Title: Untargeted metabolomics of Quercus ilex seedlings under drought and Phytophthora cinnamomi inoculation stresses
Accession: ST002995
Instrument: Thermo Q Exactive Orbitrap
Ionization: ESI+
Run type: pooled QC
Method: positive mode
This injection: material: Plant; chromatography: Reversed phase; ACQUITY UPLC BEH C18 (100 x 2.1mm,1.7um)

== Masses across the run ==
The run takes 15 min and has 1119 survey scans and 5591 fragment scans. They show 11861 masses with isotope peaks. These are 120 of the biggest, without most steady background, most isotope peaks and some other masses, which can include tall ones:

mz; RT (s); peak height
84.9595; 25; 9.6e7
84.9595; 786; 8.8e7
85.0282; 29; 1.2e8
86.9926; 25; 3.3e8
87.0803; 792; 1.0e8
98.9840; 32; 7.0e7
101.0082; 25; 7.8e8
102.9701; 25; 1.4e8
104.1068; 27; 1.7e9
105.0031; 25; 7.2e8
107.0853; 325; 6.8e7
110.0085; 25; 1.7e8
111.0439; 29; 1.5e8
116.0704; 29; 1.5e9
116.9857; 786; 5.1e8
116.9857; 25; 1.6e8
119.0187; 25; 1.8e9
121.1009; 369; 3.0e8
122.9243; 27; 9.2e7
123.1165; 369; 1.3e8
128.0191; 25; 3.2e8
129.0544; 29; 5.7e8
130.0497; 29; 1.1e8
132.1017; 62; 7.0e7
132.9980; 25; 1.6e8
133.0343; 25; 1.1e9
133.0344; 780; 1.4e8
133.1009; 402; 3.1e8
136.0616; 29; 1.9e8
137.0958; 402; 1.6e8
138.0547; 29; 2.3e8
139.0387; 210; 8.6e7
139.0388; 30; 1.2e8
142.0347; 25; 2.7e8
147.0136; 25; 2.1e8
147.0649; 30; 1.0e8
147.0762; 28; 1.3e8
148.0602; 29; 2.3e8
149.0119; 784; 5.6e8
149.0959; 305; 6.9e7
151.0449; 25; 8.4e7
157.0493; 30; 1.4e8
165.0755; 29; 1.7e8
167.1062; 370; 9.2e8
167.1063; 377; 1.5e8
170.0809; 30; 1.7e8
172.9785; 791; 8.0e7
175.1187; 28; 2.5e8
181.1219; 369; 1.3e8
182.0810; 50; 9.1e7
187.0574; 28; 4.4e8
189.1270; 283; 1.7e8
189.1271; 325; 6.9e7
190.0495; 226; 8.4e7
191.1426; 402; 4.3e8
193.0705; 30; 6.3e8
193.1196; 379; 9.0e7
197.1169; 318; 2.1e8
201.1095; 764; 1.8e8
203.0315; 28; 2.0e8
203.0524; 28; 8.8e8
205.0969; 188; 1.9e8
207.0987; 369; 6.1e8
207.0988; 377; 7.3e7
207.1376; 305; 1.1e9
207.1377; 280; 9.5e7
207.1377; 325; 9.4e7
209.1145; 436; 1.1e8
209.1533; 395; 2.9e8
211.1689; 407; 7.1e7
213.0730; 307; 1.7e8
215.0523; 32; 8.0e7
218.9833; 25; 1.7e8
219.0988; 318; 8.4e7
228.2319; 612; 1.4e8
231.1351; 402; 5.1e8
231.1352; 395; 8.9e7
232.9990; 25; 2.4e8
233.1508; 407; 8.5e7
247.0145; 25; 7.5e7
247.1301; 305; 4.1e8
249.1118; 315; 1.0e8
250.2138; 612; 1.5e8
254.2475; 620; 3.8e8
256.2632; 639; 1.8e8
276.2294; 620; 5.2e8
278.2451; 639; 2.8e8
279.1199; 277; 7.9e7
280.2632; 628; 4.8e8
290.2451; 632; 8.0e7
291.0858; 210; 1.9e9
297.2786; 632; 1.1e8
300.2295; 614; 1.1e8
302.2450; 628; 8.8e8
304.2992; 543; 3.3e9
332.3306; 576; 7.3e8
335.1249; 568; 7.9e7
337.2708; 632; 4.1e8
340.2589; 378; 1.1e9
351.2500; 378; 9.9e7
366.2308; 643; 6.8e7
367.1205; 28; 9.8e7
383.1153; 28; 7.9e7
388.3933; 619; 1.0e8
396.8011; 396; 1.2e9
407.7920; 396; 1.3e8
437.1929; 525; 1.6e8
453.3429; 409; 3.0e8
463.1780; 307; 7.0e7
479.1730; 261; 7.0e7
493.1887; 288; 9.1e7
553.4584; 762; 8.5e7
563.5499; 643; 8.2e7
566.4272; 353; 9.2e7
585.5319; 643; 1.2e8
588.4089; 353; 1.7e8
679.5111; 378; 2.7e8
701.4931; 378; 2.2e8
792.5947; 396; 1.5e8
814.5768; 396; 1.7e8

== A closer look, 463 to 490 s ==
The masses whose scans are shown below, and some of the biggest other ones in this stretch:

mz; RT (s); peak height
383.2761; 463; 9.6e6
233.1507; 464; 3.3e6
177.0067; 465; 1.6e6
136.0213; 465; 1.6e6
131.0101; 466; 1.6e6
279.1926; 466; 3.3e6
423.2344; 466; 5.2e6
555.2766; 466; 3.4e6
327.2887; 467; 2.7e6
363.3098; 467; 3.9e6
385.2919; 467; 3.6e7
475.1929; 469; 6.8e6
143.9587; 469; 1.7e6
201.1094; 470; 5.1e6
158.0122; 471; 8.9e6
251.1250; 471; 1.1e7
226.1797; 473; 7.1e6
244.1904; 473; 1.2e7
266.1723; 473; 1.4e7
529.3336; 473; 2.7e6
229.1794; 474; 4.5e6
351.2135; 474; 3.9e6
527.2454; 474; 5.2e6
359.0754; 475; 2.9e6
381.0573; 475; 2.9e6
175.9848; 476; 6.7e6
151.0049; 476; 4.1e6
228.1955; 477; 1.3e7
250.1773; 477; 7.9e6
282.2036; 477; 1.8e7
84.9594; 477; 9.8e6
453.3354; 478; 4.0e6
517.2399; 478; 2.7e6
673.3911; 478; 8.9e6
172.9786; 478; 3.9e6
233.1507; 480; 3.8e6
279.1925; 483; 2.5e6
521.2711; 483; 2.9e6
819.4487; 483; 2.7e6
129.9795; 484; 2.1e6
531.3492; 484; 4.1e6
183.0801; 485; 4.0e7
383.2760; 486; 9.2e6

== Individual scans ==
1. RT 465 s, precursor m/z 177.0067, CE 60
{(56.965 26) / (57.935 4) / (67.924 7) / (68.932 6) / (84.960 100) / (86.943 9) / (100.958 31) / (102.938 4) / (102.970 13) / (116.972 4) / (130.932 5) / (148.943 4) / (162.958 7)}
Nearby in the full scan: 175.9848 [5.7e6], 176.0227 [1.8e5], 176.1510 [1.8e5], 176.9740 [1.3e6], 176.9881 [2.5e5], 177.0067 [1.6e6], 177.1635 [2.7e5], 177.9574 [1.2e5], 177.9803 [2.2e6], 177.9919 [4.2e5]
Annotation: Reads as inorganic or metal-containing ion. (p = 0.80) The spectrum may be mixed.

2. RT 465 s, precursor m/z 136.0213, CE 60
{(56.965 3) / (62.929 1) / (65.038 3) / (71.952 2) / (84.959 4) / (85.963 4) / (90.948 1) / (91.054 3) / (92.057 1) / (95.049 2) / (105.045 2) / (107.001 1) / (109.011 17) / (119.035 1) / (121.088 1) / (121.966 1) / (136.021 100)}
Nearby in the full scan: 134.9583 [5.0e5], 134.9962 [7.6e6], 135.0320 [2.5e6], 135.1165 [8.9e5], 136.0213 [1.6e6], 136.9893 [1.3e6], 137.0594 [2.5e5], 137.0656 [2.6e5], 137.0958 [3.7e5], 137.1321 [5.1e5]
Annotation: The ion is C7H6NS+.

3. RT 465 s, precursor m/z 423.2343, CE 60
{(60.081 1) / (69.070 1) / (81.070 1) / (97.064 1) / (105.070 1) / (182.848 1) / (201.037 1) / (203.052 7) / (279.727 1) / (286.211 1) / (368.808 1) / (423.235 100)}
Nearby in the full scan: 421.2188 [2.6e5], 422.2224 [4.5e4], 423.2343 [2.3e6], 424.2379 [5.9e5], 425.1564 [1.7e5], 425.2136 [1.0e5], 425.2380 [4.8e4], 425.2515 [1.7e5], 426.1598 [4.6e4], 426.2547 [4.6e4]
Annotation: C21H36NaO7+; most likely C21H36O7 as [M+Na]+. No structure assigned. (p = 0.87).
Assigned peaks: 69.070: C5H9+; 81.070: C6H9+; 97.064: C6H9O+; 105.070: C8H9+; 201.037: C6H10NaO6+; 203.052: C6H12NaO6+; 423.235: precursor

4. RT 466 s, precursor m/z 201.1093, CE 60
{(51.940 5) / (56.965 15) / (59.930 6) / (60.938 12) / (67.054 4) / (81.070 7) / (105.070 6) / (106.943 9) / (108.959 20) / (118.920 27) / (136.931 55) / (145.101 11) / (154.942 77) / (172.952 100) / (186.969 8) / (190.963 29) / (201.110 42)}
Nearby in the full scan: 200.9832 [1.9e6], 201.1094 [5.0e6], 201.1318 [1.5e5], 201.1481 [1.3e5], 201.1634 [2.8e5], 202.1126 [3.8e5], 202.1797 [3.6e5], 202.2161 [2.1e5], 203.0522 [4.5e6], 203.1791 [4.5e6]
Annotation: Reads as inorganic or metal-containing ion. (p = 0.80)

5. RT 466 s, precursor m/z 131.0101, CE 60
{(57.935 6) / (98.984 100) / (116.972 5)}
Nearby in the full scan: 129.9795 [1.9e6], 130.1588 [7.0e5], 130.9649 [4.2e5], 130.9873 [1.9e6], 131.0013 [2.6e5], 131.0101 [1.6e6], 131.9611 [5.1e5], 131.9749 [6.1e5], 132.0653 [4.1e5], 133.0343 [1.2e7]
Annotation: Reads as inorganic or metal-containing ion. (p = 0.80) The spectrum may be mixed.

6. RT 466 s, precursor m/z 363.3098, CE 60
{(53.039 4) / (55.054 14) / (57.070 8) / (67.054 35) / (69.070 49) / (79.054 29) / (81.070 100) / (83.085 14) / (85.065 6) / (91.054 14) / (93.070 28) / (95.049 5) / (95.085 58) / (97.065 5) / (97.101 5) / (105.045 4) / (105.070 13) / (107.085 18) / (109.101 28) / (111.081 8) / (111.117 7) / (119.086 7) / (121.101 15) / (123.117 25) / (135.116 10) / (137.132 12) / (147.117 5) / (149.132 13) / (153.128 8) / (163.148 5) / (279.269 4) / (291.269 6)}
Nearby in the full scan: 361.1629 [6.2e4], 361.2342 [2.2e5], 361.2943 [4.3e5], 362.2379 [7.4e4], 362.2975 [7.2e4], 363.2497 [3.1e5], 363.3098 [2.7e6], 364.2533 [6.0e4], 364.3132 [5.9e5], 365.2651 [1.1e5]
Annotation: C20H43O5+; most likely C20H42O5 as [M+H]+. No structure assigned. (p = 0.93).
Assigned peaks: 53.039: C4H5+; 55.054: C4H7+; 57.070: C4H9+; 67.054: C5H7+; 69.070: C5H9+; 79.054: C6H7+; 81.070: C6H9+; 83.085: C6H11+; 85.065: C5H9O+; 91.054: C7H7+; 93.070: C7H9+; 95.049: C6H7O+; 95.085: C7H11+; 97.065: C6H9O+; 97.101: C7H13+; 105.070: C8H9+; 107.085: C8H11+; 109.101: C8H13+; 111.081: C7H11O+; 111.117: C8H15+; 119.086: C9H11+; 121.101: C9H13+; 123.117: C9H15+; 135.116: C10H15+; 137.132: C10H17+; 147.117: C11H15+; 149.132: C11H17+; 153.128: C10H17O+; 163.148: C12H19+; 279.269: C19H35O+

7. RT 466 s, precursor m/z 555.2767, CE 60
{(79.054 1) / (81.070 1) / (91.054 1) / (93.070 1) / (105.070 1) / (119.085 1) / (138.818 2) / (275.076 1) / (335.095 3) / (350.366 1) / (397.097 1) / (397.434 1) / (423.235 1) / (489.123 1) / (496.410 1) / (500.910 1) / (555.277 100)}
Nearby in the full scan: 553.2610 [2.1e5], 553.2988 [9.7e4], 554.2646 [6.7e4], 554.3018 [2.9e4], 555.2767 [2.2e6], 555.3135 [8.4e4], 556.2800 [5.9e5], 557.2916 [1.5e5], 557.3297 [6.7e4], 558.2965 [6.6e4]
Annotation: Best ion formula, uncertain: C26H44NaO11+. (p = 0.65).
Assigned peaks: 79.054: C6H7+; 81.070: C6H9+; 91.054: C7H7+; 93.070: C7H9+; 105.070: C8H9+; 119.085: C9H11+; 275.076: C11H15O8+; 335.095: C11H20NaO10+; 423.235: C21H36NaO7+ (loss of C5H8O4); 555.277: precursor

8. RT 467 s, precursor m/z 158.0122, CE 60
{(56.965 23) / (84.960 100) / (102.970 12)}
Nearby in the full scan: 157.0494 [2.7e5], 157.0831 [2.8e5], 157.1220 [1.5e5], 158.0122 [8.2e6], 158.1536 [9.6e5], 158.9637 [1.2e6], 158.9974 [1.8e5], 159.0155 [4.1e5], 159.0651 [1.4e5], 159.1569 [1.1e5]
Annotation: Reads as inorganic or metal-containing ion. (p = 0.80)

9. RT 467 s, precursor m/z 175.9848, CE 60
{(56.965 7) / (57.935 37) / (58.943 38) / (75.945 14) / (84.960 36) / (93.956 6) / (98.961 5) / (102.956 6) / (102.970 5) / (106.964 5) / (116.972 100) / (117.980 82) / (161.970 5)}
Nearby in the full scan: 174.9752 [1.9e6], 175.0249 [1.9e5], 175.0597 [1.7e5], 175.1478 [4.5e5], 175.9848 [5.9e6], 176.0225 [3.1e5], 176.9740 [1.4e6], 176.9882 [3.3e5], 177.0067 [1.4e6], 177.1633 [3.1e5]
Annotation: Reads as inorganic or metal-containing ion. (p = 0.80)

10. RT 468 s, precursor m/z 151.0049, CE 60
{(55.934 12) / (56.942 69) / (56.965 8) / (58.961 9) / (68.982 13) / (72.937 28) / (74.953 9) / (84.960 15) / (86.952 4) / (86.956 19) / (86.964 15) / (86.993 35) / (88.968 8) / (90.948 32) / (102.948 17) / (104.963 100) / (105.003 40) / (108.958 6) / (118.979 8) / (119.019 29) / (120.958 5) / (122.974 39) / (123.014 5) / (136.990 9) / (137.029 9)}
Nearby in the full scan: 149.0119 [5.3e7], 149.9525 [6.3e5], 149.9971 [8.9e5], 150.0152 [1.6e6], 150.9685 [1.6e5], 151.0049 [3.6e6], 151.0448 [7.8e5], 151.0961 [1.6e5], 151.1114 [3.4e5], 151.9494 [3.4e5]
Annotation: Reads as inorganic or metal-containing ion. (p = 0.80)

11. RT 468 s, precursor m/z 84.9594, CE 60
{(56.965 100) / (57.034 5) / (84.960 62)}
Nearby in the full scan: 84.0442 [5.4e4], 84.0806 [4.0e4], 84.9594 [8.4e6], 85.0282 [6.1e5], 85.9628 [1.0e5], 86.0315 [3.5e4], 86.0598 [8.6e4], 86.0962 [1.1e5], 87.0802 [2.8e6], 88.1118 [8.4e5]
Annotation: Reads as inorganic or metal-containing ion. (p = 0.80)

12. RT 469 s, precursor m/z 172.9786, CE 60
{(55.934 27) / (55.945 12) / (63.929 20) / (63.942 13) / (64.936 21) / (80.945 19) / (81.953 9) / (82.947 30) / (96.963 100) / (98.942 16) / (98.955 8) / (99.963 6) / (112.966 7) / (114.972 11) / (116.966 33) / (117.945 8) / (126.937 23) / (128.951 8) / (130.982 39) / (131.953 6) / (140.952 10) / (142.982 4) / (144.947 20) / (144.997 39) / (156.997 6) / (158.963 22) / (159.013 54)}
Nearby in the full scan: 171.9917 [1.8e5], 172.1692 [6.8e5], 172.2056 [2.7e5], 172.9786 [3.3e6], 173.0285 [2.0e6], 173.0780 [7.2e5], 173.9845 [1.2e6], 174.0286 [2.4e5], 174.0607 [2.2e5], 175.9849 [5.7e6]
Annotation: Reads as inorganic or metal-containing ion. (p = 0.80) The spectrum may be mixed.

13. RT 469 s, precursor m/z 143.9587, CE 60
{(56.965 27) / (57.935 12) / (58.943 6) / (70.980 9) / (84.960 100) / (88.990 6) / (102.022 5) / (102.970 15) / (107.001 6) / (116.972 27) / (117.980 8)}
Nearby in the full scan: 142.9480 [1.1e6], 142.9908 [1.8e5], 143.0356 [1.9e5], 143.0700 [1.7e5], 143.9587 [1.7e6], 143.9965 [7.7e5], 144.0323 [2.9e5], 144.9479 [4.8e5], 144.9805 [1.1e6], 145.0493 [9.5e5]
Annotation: Reads as inorganic or metal-containing ion. (p = 0.80)

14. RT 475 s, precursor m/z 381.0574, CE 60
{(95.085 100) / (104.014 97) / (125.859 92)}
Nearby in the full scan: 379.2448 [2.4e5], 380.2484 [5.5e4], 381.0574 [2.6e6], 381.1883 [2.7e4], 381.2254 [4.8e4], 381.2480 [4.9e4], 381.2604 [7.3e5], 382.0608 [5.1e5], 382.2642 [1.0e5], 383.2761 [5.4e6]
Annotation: The ion is C18H14NaO8+. This ion alone may not settle the call.

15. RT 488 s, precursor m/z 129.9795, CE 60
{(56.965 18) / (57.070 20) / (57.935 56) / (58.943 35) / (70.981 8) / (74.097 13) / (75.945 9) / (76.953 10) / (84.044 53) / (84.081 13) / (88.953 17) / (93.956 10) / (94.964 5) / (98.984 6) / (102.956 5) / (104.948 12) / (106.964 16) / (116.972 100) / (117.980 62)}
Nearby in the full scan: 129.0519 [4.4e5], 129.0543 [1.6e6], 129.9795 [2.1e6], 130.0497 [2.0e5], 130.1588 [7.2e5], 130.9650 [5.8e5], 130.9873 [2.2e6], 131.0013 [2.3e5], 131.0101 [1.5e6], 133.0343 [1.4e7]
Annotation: Reads as inorganic or metal-containing ion. (p = 0.80)

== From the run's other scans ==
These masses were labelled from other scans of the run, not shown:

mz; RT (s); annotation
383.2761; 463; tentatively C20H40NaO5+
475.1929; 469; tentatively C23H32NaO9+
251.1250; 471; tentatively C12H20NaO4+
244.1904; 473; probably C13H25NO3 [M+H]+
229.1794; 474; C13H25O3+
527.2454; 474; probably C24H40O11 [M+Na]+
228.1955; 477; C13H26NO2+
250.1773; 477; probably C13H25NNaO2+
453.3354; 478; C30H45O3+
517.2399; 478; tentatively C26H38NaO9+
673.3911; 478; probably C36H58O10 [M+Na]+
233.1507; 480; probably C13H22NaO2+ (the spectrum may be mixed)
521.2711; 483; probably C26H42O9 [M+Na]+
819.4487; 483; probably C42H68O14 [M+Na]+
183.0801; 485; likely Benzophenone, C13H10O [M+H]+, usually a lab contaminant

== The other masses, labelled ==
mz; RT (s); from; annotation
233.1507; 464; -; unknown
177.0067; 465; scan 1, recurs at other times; probably an inorganic or metal-containing ion (perhaps background, or a peak's tail)
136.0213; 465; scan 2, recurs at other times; probably C7H6NS+ (perhaps background, or a peak's tail)
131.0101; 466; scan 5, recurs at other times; probably an inorganic or metal-containing ion (perhaps background, or a peak's tail)
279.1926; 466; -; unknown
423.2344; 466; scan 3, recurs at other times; probably C21H36O7 [M+Na]+ (perhaps background, or a peak's tail)
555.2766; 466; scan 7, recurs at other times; tentatively C26H44NaO11+ (perhaps background, or a peak's tail)
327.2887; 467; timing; probably [M+H-2H2O]+ of the molecule that gives 363.3098 (C20H42O5)
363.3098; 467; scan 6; probably C20H42O5 [M+H]+
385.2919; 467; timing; probably [M+Na]+ of the molecule that gives 363.3098 (C20H42O5)
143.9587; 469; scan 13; probably an inorganic or metal-containing ion
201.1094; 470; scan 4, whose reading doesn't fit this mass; unknown
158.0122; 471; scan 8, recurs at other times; probably an inorganic or metal-containing ion (perhaps background, or a peak's tail)
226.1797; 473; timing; probably [M+H-H2O]+ of the molecule that gives 244.1904 (C13H25NO3)
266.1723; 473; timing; probably [M+Na]+ of the molecule that gives 244.1904 (C13H25NO3)
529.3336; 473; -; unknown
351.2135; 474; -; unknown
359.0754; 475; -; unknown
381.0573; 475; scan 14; probably C18H14NaO8+
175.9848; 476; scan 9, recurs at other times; probably an inorganic or metal-containing ion (perhaps background, or a peak's tail)
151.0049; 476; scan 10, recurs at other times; probably an inorganic or metal-containing ion (perhaps background, or a peak's tail)
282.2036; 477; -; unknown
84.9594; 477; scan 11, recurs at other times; probably an inorganic or metal-containing ion (perhaps background, or a peak's tail)
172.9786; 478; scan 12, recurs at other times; probably an inorganic or metal-containing ion (perhaps background, or a peak's tail)
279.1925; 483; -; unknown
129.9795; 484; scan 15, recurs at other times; probably an inorganic or metal-containing ion (perhaps background, or a peak's tail)
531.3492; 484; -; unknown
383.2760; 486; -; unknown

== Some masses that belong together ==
- At 467 s, 3 masses probably come from one molecule, C20H42O5: 363.3098 [M+H]+, 385.2919 [M+Na]+ and 327.2887 [M+H-2H2O]+.
- At 473 s, 3 masses probably come from one molecule, C13H25NO3: 244.1904 [M+H]+, 266.1723 [M+Na]+ and 226.1797 [M+H-H2O]+.